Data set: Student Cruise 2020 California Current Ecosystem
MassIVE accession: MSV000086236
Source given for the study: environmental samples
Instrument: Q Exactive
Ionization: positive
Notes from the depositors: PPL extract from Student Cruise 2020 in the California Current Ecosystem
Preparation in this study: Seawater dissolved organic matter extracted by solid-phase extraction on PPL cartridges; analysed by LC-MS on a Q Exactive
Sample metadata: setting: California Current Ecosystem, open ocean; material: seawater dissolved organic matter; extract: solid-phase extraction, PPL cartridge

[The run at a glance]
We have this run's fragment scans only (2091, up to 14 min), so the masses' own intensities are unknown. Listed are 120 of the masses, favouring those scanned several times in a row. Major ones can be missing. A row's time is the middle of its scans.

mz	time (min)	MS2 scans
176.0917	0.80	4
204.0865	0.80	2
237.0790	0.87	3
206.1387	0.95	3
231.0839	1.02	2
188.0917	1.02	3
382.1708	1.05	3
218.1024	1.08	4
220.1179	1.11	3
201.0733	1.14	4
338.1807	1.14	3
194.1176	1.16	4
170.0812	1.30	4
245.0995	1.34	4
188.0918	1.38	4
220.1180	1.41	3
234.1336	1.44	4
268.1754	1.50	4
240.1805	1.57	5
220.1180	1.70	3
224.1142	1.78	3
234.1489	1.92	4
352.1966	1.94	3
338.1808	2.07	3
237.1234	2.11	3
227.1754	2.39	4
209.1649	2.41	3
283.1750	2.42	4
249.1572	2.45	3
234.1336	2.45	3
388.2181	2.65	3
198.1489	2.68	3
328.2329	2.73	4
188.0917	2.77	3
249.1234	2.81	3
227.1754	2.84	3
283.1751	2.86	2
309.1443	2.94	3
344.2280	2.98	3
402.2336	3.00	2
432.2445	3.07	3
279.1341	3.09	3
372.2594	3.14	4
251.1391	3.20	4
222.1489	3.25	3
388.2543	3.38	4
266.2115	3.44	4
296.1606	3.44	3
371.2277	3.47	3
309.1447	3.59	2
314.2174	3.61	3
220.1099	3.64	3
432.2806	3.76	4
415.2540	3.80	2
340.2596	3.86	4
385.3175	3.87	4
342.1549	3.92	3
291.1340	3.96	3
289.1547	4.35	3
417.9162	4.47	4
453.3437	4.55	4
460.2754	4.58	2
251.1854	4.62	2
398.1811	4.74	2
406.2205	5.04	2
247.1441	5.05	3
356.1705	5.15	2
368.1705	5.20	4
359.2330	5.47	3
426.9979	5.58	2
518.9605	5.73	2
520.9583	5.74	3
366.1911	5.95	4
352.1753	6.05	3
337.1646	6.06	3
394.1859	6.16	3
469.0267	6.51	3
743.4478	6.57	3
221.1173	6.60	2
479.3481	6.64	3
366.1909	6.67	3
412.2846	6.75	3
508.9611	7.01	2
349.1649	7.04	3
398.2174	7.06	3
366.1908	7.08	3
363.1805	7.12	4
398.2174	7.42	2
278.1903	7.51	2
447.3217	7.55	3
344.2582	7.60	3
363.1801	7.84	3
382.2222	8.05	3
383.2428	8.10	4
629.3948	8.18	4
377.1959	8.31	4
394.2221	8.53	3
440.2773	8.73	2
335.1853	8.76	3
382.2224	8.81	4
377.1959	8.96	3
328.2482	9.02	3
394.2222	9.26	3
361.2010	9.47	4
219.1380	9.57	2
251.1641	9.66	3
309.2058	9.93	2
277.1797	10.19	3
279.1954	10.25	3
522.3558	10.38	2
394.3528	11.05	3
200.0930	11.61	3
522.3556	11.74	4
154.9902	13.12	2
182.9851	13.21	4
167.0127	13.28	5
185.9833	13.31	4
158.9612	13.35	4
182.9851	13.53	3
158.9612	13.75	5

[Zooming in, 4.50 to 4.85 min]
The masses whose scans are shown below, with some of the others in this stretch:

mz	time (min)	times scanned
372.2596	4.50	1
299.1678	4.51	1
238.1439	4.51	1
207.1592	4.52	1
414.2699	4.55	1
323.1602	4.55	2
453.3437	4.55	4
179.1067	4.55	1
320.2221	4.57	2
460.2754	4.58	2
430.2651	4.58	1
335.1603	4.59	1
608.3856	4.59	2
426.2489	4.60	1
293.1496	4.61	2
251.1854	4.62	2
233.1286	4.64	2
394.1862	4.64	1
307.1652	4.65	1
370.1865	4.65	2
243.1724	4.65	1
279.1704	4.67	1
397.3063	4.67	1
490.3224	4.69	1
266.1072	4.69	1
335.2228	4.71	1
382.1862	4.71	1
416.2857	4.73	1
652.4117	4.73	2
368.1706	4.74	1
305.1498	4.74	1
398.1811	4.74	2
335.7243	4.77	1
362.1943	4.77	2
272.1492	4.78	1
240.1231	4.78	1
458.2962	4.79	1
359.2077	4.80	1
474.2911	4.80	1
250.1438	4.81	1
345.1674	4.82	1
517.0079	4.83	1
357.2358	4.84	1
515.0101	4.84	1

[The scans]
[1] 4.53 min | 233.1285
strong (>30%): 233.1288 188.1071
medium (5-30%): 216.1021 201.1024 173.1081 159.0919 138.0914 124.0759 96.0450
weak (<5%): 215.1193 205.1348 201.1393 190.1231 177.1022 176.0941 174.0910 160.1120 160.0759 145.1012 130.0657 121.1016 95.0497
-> Ion formula C13H17N2O2+; adduct and structure open. Estimated probability 0.99.
Fragment ions:
  96.0450: C5H6NO+ (C8H11NO lost)
  121.1016: C9H13+ (C4H4N2O2 lost)
  124.0759: C7H10NO+ (C6H7NO lost)
  130.0657: C9H8N+ (C4H9NO2 lost)
  138.0914: C8H12NO+ (C5H5NO lost)
  145.1012: C11H13+ (C2H4N2O2 lost)
  159.0919: C10H11N2+ (C3H6O2 lost)
  160.0759: C10H10NO+ (C3H7NO lost)
  160.1120: C11H14N+ (C2H3NO2 lost)
  173.1081: C11H13N2+ (C2H4O2 lost)
  174.0910: C11H12NO+ (C2H5NO lost)
  177.1022: C10H13N2O+ (C3H4O lost)
  188.1071: C12H14NO+ (CH3NO lost)
  201.1024: C12H13N2O+ (CH4O lost)
  205.1348: C12H17N2O+ (CO lost)
  215.1193: C13H15N2O+ (H2O lost)
  216.1021: C13H14NO2+ (NH3 lost)
  233.1288: C13H17N2O2+ (precursor)

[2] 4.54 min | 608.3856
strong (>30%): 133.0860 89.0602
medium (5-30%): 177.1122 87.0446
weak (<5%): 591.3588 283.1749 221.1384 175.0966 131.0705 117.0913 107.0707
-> Formula C26H54O14, ion [M+NH4]+. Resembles HO-PEG13-OH (OCCOCCOCCOCCOCCOCCOCCOCCOCCOCCOCCOCCOCCO) but not peak for peak; possibly an isomer.
Fragment ions:
  87.0446: C4H7O2+
  89.0602: C4H9O2+
  117.0913: C6H13O2+
  177.1122: C8H17O4+
  221.1384: C10H21O5+

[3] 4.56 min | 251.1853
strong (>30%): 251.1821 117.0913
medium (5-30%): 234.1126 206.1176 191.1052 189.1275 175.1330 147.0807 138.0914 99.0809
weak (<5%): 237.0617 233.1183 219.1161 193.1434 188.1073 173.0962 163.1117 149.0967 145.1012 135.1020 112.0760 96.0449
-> Likely formula C12H26O5 ([M+H]+, ion C12H27O5+). Estimated probability 0.95. Class: Organooxygen compounds.
Fragment ions:
  99.0809: C6H11O+
  117.0913: C6H13O2+ (C6H14O3 lost)
  135.1020: C6H15O3+ (C6H12O2 lost)
  163.1117: C11H15O+
  175.1330: C9H19O3+ (C3H8O2 lost)

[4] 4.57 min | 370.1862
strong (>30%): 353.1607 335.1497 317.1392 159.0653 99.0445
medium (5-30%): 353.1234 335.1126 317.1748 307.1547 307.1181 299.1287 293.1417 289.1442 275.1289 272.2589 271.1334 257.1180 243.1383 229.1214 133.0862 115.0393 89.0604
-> Likely formula C18H24O7 ([M+NH4]+, ion C18H28NO7+). Estimated probability 0.94.
Fragment ions:
  89.0604: C4H9O2+
  99.0445: C5H7O2+
  115.0393: C5H7O3+
  159.0653: C7H11O4+
  243.1383: C16H19O2+
  257.1180: C16H17O3+
  271.1334: C17H19O3+
  275.1289: C16H19O4+
  289.1442: C17H21O4+
  299.1287: C18H19O4+
  307.1181: C16H19O6+
  307.1547: C17H23O5+ (CH5NO2 lost)
  317.1392: C18H21O5+ (2 H2O + NH3 lost)
  335.1497: C18H23O6+ (H2O + NH3 lost)
  353.1607: C18H25O7+ (NH3 lost)

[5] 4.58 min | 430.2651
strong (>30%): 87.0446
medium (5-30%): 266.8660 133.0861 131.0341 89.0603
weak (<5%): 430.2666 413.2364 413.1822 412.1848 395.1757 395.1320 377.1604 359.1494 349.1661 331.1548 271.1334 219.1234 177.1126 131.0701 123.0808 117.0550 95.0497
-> Likely formula C18H36O10 ([M+NH4]+, ion C18H40NO10+). Estimated probability 0.96.
Candidates for C18H36O10 [M+NH4]+, with the chance of each:
  CC(=O)OCCOCCOCCOCCOCCOCCOCCOCCO (in silico) 19%
  OCCOCCOCCOC=COCCOCCOCCOCCOCCO 4%
  other 77%
Fragment ions:
  87.0446: C4H7O2+
  89.0603: C4H9O2+
  131.0341: C5H7O4+
  430.2666: C18H40NO10+ (precursor)

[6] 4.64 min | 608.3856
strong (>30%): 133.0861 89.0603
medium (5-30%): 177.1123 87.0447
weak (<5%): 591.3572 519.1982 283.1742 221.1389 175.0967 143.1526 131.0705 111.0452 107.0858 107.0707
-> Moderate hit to HO-PEG13-OH, OCCOCCOCCOCCOCCOCCOCCOCCOCCOCCOCCOCCOCCO; C26H54O14 as [M+NH4]+. The formula is firmer than the structure.
Fragment ions:
  87.0447: C4H7O2+
  89.0603: C4H9O2+
  177.1123: C8H17O4+
  221.1389: C10H21O5+

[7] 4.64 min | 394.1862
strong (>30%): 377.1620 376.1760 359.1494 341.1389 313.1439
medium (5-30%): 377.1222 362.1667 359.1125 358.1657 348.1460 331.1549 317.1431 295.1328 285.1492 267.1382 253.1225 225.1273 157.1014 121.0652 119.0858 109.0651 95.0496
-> Ion formula C20H28NO7+; adduct and structure open. Estimated probability 1.00.
Fragment ions:
  95.0496: C6H7O+
  109.0651: C7H9O+
  119.0858: C9H11+
  121.0652: C8H9O+
  157.1014: C12H13+
  225.1273: C16H17O+ (C4H11NO6 lost)
  253.1225: C17H17O2+
  267.1382: C18H19O2+
  285.1492: C18H21O3+ (C2H7NO4 lost)
  295.1328: C19H19O3+
  313.1439: C19H21O4+
  331.1549: C19H23O5+ (CH5NO2 lost)
  341.1389: C20H21O5+ (2 H2O + NH3 lost)
  348.1460: C18H22NO6+ (C2H6O lost)
  358.1657: C20H24NO5+ (2 H2O lost)
  359.1494: C20H23O6+ (H2O + NH3 lost)
  376.1760: C20H26NO6+ (H2O lost)
  377.1620: C20H25O7+ (NH3 lost)

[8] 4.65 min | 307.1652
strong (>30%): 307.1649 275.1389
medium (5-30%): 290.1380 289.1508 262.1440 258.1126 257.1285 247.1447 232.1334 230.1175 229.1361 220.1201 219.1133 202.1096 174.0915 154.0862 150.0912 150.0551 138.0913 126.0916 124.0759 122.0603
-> Ion formula C16H23N2O4+; adduct and structure open. Estimated probability 0.98.
Fragment ions:
  122.0603: C7H8NO+ (C9H15NO3 lost)
  124.0759: C7H10NO+ (C9H13NO3 lost)
  126.0916: C7H12NO+ (C9H11NO3 lost)
  138.0913: C8H12NO+ (C8H11NO3 lost)
  150.0551: C8H8NO2+ (C8H15NO2 lost)
  150.0912: C9H12NO+ (C7H11NO3 lost)
  154.0862: C8H12NO2+ (C8H11NO2 lost)
  174.0915: C11H12NO+ (C5H11NO3 lost)
  219.1133: C12H15N2O2+ (C4H8O2 lost)
  230.1175: C14H16NO2+ (C2H7NO2 lost)
  232.1334: C14H18NO2+ (C2H5NO2 lost)
  247.1447: C14H19N2O2+ (C2H4O2 lost)
  257.1285: C15H17N2O2+
  258.1126: C15H16NO3+
  262.1440: C15H20NO3+ (CH3NO lost)
  275.1389: C15H19N2O3+ (CH4O lost)
  307.1649: C16H23N2O4+ (precursor)

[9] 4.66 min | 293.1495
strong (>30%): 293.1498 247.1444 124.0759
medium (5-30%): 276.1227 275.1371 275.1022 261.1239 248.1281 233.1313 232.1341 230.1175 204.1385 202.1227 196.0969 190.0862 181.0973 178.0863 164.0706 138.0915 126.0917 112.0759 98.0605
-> Ion formula C15H21N2O4+; adduct and structure open. Estimated probability 0.99.
Fragment ions:
  98.0605: C5H8NO+ (C10H13NO3 lost)
  112.0759: C6H10NO+ (C9H11NO3 lost)
  124.0759: C7H10NO+ (C8H11NO3 lost)
  126.0917: C7H12NO+ (C8H9NO3 lost)
  138.0915: C8H12NO+ (C7H9NO3 lost)
  164.0706: C9H10NO2+ (C6H11NO2 lost)
  178.0863: C10H12NO2+ (C5H9NO2 lost)
  181.0973: C9H13N2O2+ (C6H8O2 lost)
  190.0862: C11H12NO2+ (C4H9NO2 lost)
  196.0969: C10H14NO3+ (C5H7NO lost)
  202.1227: C13H16NO+ (C2H5NO3 lost)
  204.1385: C13H18NO+ (C2H3NO3 lost)
  230.1175: C14H16NO2+ (CH5NO2 lost)
  232.1341: C14H18NO2+ (CH3NO2 lost)
  247.1444: C14H19N2O2+ (CH2O2 lost)
  248.1281: C14H18NO3+ (CH3NO lost)
  261.1239: C14H17N2O3+ (CH4O lost)
  293.1498: C15H21N2O4+ (precursor)

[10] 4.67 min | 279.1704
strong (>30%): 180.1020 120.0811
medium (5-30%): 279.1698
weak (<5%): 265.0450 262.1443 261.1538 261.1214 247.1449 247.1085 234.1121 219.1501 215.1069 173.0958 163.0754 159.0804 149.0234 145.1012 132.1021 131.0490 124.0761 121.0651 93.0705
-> Likely formula C15H22N2O3 ([M+H]+, ion C15H23N2O3+). Estimated probability 0.93. Class: Carboxylic acids and derivatives.
Candidates for C15H22N2O3 [M+H]+, with the chance of each:
  COC(=O)C(Cc1ccccc1)NC(=O)C(N)C(C)C 18%
  other 82%
Fragment ions:
  120.0811: C8H10N+ (C7H13NO3 lost)
  132.1021: C6H14NO2+ (C9H9NO lost)
  163.0754: C10H11O2+ (C5H12N2O lost)
  180.1020: C10H14NO2+ (C5H9NO lost)
  262.1443: C15H20NO3+ (NH3 lost)
  279.1698: C15H23N2O3+ (precursor)

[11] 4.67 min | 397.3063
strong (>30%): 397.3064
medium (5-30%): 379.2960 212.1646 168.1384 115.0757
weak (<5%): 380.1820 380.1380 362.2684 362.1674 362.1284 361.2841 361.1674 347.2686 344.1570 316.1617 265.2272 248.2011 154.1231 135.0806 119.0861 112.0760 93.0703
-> Likely formula C22H40N2O4 ([M+H]+, ion C22H41N2O4+). Estimated probability 0.83.
Fragment ions:
  93.0703: C7H9+
  112.0760: C6H10NO+
  115.0757: C6H11O2+
  119.0861: C9H11+
  135.0806: C9H11O+
  154.1231: C9H16NO+
  168.1384: C10H18NO+
  212.1646: C12H22NO2+ (C10H19NO2 lost)
  248.2011: C16H26NO+ (C6H15NO3 lost)
  379.2960: C22H39N2O3+ (H2O lost)
  397.3064: C22H41N2O4+ (precursor)

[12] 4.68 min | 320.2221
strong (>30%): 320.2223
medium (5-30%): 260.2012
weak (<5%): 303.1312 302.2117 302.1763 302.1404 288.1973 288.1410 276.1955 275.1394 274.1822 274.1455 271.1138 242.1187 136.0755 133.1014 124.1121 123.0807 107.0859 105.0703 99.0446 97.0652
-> Ion formula C19H30NO3+; adduct and structure open. Estimated probability 0.98.
Fragment ions:
  97.0652: C6H9O+
  99.0446: C5H7O2+
  105.0703: C8H9+
  107.0859: C8H11+
  123.0807: C8H11O+ (C11H19NO2 lost)
  124.1121: C8H14N+ (C11H16O3 lost)
  136.0755: C8H10NO+ (C11H20O2 lost)
  260.2012: C17H26NO+ (C2H4O2 lost)
  288.1973: C18H26NO2+ (CH4O lost)
  302.2117: C19H28NO2+ (H2O lost)
  320.2223: C19H30NO3+ (precursor)

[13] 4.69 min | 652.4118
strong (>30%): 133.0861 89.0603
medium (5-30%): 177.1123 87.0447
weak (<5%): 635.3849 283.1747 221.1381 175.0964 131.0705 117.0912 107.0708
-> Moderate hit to HO-PEG14-OH, OCCOCCOCCOCCOCCOCCOCCOCCOCCOCCOCCOCCOCCOCCO; C28H58O15 as [M+NH4]+. The formula is firmer than the structure.
Fragment ions:
  87.0447: C4H7O2+
  89.0603: C4H9O2+
  117.0912: C6H13O2+
  131.0705: C6H11O3+
  175.0964: C8H15O4+
  177.1123: C8H17O4+
  635.3849: C28H59O15+ (NH3 lost)

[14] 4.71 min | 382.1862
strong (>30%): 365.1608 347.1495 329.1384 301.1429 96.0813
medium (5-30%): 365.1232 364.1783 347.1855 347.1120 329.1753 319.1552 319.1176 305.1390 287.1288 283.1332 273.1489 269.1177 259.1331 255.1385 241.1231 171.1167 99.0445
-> Ion formula C19H28NO7+; adduct and structure open. Estimated probability 1.00.
Fragment ions:
  99.0445: C5H7O2+
  171.1167: C13H15+
  241.1231: C16H17O2+
  255.1385: C17H19O2+
  259.1331: C16H19O3+ (C3H9NO4 lost)
  269.1177: C17H17O3+
  273.1489: C17H21O3+ (C2H7NO4 lost)
  283.1332: C18H19O3+
  287.1288: C17H19O4+
  305.1390: C17H21O5+ (C2H7NO2 lost)
  319.1176: C17H19O6+
  319.1552: C18H23O5+ (CH5NO2 lost)
  329.1384: C19H21O5+ (2 H2O + NH3 lost)
  347.1495: C19H23O6+ (H2O + NH3 lost)
  365.1608: C19H25O7+ (NH3 lost)

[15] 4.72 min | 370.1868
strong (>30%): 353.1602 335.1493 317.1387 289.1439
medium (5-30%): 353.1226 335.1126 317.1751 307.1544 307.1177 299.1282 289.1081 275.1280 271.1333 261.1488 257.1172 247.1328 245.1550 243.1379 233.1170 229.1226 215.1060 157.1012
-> Likely formula C18H24O7 ([M+NH4]+, ion C18H28NO7+). Estimated probability 0.97.
Fragment ions:
  157.1012: C12H13+
  229.1226: C15H17O2+
  243.1379: C16H19O2+
  245.1550: C16H21O2+ (C2H7NO5 lost)
  247.1328: C15H19O3+ (C3H9NO4 lost)
  257.1172: C16H17O3+
  261.1488: C16H21O3+ (C2H7NO4 lost)
  271.1333: C17H19O3+
  275.1280: C16H19O4+
  289.1081: C16H17O5+
  289.1439: C17H21O4+
  299.1282: C18H19O4+
  307.1177: C16H19O6+
  307.1544: C17H23O5+ (CH5NO2 lost)
  317.1387: C18H21O5+ (2 H2O + NH3 lost)
  335.1493: C18H23O6+ (H2O + NH3 lost)
  353.1602: C18H25O7+ (NH3 lost)

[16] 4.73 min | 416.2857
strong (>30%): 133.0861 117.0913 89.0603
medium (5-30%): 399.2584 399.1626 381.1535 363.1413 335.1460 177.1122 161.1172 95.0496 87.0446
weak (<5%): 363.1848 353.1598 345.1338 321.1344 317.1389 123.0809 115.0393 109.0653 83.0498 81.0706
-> Likely formula C18H38O9 ([M+NH4]+, ion C18H42NO9+). Estimated probability 0.94. Class: Organooxygen compounds.
Fragment ions:
  87.0446: C4H7O2+
  89.0603: C4H9O2+
  95.0496: C6H7O+
  115.0393: C5H7O3+
  117.0913: C6H13O2+
  161.1172: C8H17O3+
  177.1122: C8H17O4+

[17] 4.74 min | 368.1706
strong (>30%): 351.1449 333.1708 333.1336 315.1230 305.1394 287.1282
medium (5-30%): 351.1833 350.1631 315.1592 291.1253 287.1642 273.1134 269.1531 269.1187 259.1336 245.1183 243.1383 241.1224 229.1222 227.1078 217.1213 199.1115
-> Ion formula C18H26NO7+; adduct and structure open. Estimated probability 1.00.
Fragment ions:
  199.1115: C14H15O+ (C4H11NO6 lost)
  227.1078: C15H15O2+
  229.1222: C15H17O2+ (C3H9NO5 lost)
  241.1224: C16H17O2+
  243.1383: C16H19O2+ (C2H7NO5 lost)
  245.1183: C15H17O3+ (C3H9NO4 lost)
  259.1336: C16H19O3+ (C2H7NO4 lost)
  269.1187: C17H17O3+
  273.1134: C16H17O4+
  287.1282: C17H19O4+
  305.1394: C17H21O5+ (CH5NO2 lost)
  315.1230: C18H19O5+ (2 H2O + NH3 lost)
  333.1336: C18H21O6+ (H2O + NH3 lost)
  351.1449: C18H23O7+ (NH3 lost)

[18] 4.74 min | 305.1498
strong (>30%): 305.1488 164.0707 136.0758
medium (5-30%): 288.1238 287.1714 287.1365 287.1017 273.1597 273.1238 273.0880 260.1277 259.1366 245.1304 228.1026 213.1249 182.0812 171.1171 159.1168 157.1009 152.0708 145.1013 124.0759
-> Ion formula C16H21N2O4+; adduct and structure open. This ion alone may not settle the call. Estimated probability 0.93.
Fragment ions:
  124.0759: C7H10NO+ (C9H11NO3 lost)
  136.0758: C8H10NO+ (C8H11NO3 lost)
  145.1013: C11H13+ (C5H8N2O4 lost)
  152.0708: C8H10NO2+ (C8H11NO2 lost)
  157.1009: C12H13+ (C4H8N2O4 lost)
  159.1168: C12H15+ (C4H6N2O4 lost)
  164.0707: C9H10NO2+ (C7H11NO2 lost)
  171.1171: C13H15+ (C3H6N2O4 lost)
  182.0812: C9H12NO3+ (C7H9NO lost)
  213.1249: C10H17N2O3+ (C6H4O lost)
  228.1026: C14H14NO2+ (C2H7NO2 lost)
  273.1238: C15H17N2O3+ (CH4O lost)
  288.1238: C16H18NO4+ (NH3 lost)
  305.1488: C16H21N2O4+ (precursor)

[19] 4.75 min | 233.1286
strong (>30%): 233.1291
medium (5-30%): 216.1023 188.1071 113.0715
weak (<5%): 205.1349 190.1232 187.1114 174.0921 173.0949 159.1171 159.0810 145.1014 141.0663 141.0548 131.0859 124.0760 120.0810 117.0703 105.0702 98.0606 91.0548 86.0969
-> Ion formula C13H17N2O2+; adduct and structure open. Estimated probability 0.99.
Fragment ions:
  86.0969: C5H12N+ (C8H5NO2 lost)
  91.0548: C7H7+ (C6H10N2O2 lost)
  98.0606: C5H8NO+ (C8H9NO lost)
  105.0702: C8H9+ (C5H8N2O2 lost)
  113.0715: C5H9N2O+ (C8H8O lost)
  117.0703: C9H9+ (C4H8N2O2 lost)
  120.0810: C8H10N+ (C5H7NO2 lost)
  124.0760: C7H10NO+ (C6H7NO lost)
  131.0859: C10H11+ (C3H6N2O2 lost)
  141.0663: C6H9N2O2+ (C7H8 lost)
  145.1014: C11H13+ (C2H4N2O2 lost)
  159.0810: C11H11O+ (C2H6N2O lost)
  159.1171: C12H15+ (CH2N2O2 lost)
  174.0921: C11H12NO+ (C2H5NO lost)
  188.1071: C12H14NO+ (CH3NO lost)
  190.1232: C12H16NO+ (HNCO lost)
  205.1349: C12H17N2O+ (CO lost)
  216.1023: C13H14NO2+ (NH3 lost)
  233.1291: C13H17N2O2+ (precursor)

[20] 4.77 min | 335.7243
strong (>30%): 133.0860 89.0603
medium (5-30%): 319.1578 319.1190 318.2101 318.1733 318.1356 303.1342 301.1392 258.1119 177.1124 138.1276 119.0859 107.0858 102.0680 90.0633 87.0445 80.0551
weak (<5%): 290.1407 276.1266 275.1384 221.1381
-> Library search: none. Formula: undetermined. Fragments with one fitting formula: 119.0859 C9H11+, 107.0858 C8H11+, 89.0603 C4H9O2+, 87.0445 C4H7O2+. Possible markers: 89.0603 (polyethylene glycol unit).

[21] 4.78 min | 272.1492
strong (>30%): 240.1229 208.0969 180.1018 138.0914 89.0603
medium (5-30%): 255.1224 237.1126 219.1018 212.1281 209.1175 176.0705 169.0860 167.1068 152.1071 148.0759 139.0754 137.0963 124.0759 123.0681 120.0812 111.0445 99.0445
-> Ion formula C13H22NO5+; adduct and structure open. Estimated probability 0.99.
Fragment ions:
  89.0603: C4H9O2+ (C9H13NO3 lost)
  99.0445: C5H7O2+ (C8H15NO3 lost)
  111.0445: C6H7O2+ (C7H15NO3 lost)
  120.0812: C8H10N+ (C5H12O5 lost)
  123.0681: C7H9NO+•
  124.0759: C7H10NO+ (C6H12O4 lost)
  137.0963: C9H13O+ (C4H9NO4 lost)
  138.0914: C8H12NO+ (C5H10O4 lost)
  139.0754: C8H11O2+ (C5H11NO3 lost)
  148.0759: C9H10NO+
  152.1071: C9H14NO+ (C4H8O4 lost)
  167.1068: C10H15O2+ (C3H7NO3 lost)
  169.0860: C9H13O3+ (C4H9NO2 lost)
  176.0705: C10H10NO2+
  180.1018: C10H14NO2+ (C3H8O3 lost)
  208.0969: C11H14NO3+
  209.1175: C12H17O3+ (CH5NO2 lost)
  212.1281: C11H18NO3+ (C2H4O2 lost)
  219.1018: C13H15O3+ (2 H2O + NH3 lost)
  237.1126: C13H17O4+ (H2O + NH3 lost)
  240.1229: C12H18NO4+ (CH4O lost)

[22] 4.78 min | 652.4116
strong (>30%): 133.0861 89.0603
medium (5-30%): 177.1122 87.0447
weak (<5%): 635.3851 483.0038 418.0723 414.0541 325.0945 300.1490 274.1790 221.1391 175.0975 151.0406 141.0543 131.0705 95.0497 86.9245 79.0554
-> Tentative: HO-PEG14-OH (C28H58O15, [M+NH4]+), OCCOCCOCCOCCOCCOCCOCCOCCOCCOCCOCCOCCOCCOCCO, or a close isomer.
Fragment ions:
  87.0447: C4H7O2+
  89.0603: C4H9O2+
  131.0705: C6H11O3+
  175.0975: C8H15O4+
  177.1122: C8H17O4+
  221.1391: C10H21O5+
  635.3851: C28H59O15+ (NH3 lost)

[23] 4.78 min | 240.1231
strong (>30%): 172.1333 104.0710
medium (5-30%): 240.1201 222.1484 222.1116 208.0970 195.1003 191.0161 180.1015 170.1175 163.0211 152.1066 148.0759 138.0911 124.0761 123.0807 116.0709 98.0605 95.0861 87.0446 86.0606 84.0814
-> Ion formula C12H18NO4+; adduct and structure open. Estimated probability 1.00.
Fragment ions:
  84.0814: C5H10N+ (C7H8O4 lost)
  86.0606: C4H8NO+ (C8H10O3 lost)
  87.0446: C4H7O2+ (C8H11NO2 lost)
  95.0861: C7H11+ (C5H7NO4 lost)
  98.0605: C5H8NO+ (C7H10O3 lost)
  104.0710: C4H10NO2+ (C8H8O2 lost)
  116.0709: C5H10NO2+ (C7H8O2 lost)
  123.0807: C8H11O+ (C4H7NO3 lost)
  124.0761: C7H10NO+ (C5H8O3 lost)
  138.0911: C8H12NO+ (C4H6O3 lost)
  148.0759: C9H10NO+ (C3H8O3 lost)
  152.1066: C9H14NO+ (C3H4O3 lost)
  170.1175: C9H16NO2+ (C3H2O2 lost)
  208.0970: C11H14NO3+ (CH4O lost)

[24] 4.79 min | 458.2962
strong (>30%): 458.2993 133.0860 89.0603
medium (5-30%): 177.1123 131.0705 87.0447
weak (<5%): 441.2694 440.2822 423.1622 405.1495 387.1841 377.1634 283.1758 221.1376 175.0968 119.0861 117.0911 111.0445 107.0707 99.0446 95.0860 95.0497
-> Ion formula C20H44NO10+; adduct and structure open. Estimated probability 0.98. Class: Organooxygen compounds.
Fragment ions:
  87.0447: C4H7O2+
  89.0603: C4H9O2+
  131.0705: C6H11O3+
  177.1123: C8H17O4+
  458.2993: C20H44NO10+ (precursor)

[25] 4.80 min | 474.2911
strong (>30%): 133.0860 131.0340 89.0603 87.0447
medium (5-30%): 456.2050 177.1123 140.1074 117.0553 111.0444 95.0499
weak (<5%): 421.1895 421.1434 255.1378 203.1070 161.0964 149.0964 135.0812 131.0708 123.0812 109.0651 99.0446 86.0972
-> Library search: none. Formula: undetermined. Fragments with one fitting formula: 140.1074 C8H14NO+, 117.0553 C5H9O3+, 111.0444 C6H7O2+, 95.0499 C6H7O+, 89.0603 C4H9O2+, 87.0447 C4H7O2+. Possible markers: 89.0603 (polyethylene glycol unit).

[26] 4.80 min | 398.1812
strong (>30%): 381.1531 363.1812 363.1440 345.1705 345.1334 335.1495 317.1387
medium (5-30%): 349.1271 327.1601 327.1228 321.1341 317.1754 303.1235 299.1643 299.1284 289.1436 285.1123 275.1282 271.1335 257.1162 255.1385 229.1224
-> Likely formula C19H24O8 ([M+NH4]+, ion C19H28NO8+). Estimated probability 0.96.
Fragment ions:
  229.1224: C15H17O2+ (C4H11NO6 lost)
  255.1385: C17H19O2+
  271.1335: C17H19O3+
  275.1282: C16H19O4+ (C3H9NO4 lost)
  285.1123: C17H17O4+
  289.1436: C17H21O4+ (C2H7NO4 lost)
  299.1284: C18H19O4+
  303.1235: C17H19O5+
  317.1387: C18H21O5+
  321.1341: C17H21O6+ (C2H7NO2 lost)
  327.1228: C19H19O5+
  335.1495: C18H23O6+ (CH5NO2 lost)
  345.1334: C19H21O6+ (2 H2O + NH3 lost)
  363.1440: C19H23O7+ (H2O + NH3 lost)

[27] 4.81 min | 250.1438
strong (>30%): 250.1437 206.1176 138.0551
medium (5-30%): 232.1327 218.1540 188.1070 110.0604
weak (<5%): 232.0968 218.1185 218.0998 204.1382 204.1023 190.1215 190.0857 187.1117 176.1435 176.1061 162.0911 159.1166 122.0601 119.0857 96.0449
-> Ion formula C14H20NO3+; adduct and structure open. Estimated probability 0.99.
Fragment ions:
  110.0604: C6H8NO+ (C8H12O2 lost)
  138.0551: C7H8NO2+ (C7H12O lost)
  188.1070: C12H14NO+ (C2H6O2 lost)
  204.1382: C13H18NO+ (CH2O2 lost)
  206.1176: C12H16NO2+ (C2H4O lost)
  250.1437: C14H20NO3+ (precursor)

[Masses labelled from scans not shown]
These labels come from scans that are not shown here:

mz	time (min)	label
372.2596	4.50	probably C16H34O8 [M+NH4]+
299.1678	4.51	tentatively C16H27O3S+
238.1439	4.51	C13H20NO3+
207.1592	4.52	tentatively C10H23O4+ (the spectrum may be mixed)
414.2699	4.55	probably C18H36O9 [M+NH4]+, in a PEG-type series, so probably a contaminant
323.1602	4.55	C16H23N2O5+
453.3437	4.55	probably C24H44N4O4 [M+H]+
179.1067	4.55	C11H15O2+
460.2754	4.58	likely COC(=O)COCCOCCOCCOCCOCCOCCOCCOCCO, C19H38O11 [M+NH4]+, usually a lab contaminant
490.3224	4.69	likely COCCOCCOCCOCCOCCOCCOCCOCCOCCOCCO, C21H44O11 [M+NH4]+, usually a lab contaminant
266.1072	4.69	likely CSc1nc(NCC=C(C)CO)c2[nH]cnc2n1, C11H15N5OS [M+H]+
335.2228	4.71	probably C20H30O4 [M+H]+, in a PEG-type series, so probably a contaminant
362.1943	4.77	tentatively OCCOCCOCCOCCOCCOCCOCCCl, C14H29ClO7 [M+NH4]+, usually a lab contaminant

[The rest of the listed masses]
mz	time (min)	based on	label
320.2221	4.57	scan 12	C19H30NO3+
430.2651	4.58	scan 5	probably C18H36O10 [M+NH4]+
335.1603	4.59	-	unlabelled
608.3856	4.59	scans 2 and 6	tentatively HO-PEG13-OH or an isomer, C26H54O14 [M+NH4]+, usually a lab contaminant
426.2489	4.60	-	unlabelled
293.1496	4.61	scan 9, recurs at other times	C15H21N2O4+ (perhaps background, or a peak's tail)
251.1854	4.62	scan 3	probably C12H26O5 [M+H]+
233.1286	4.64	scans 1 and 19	C13H17N2O2+
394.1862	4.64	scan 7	C20H28NO7+
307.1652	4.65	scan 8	C16H23N2O4+
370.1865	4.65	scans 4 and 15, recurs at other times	probably C18H24O7 [M+NH4]+ (perhaps background, or a peak's tail)
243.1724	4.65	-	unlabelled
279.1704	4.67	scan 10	probably C15H22N2O3 [M+H]+
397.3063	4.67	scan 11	probably C22H40N2O4 [M+H]+
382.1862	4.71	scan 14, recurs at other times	C19H28NO7+ (perhaps background, or a peak's tail)
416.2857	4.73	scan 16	probably C18H38O9 [M+NH4]+
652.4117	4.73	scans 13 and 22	tentatively HO-PEG14-OH or an isomer, C28H58O15 [M+NH4]+, usually a lab contaminant
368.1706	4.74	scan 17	C18H26NO7+
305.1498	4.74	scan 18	probably C16H21N2O4+
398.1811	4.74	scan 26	probably C19H24O8 [M+NH4]+
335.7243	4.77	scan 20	unlabelled
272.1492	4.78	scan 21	C13H22NO5+
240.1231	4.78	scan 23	C12H18NO4+
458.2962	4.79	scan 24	C20H44NO10+, in a PEG-type series, so probably a contaminant
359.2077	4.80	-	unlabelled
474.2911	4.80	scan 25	unlabelled
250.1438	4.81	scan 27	C14H20NO3+
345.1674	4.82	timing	probably [M+H]+ of the molecule that gives 362.1943 (tentatively OCCOCCOCCOCCOCCOCCOCCCl), usually a lab contaminant
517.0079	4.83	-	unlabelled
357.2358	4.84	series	likely an ethoxylated polymer, one of a series with steps of C2H4O
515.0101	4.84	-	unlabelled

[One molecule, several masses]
- At 4.77 min, 2 masses probably come from one molecule, tentatively OCCOCCOCCOCCOCCOCCOCCCl (C14H29ClO7), usually a lab contaminant: 362.1943 [M+NH4]+ and 345.1674 [M+H]+.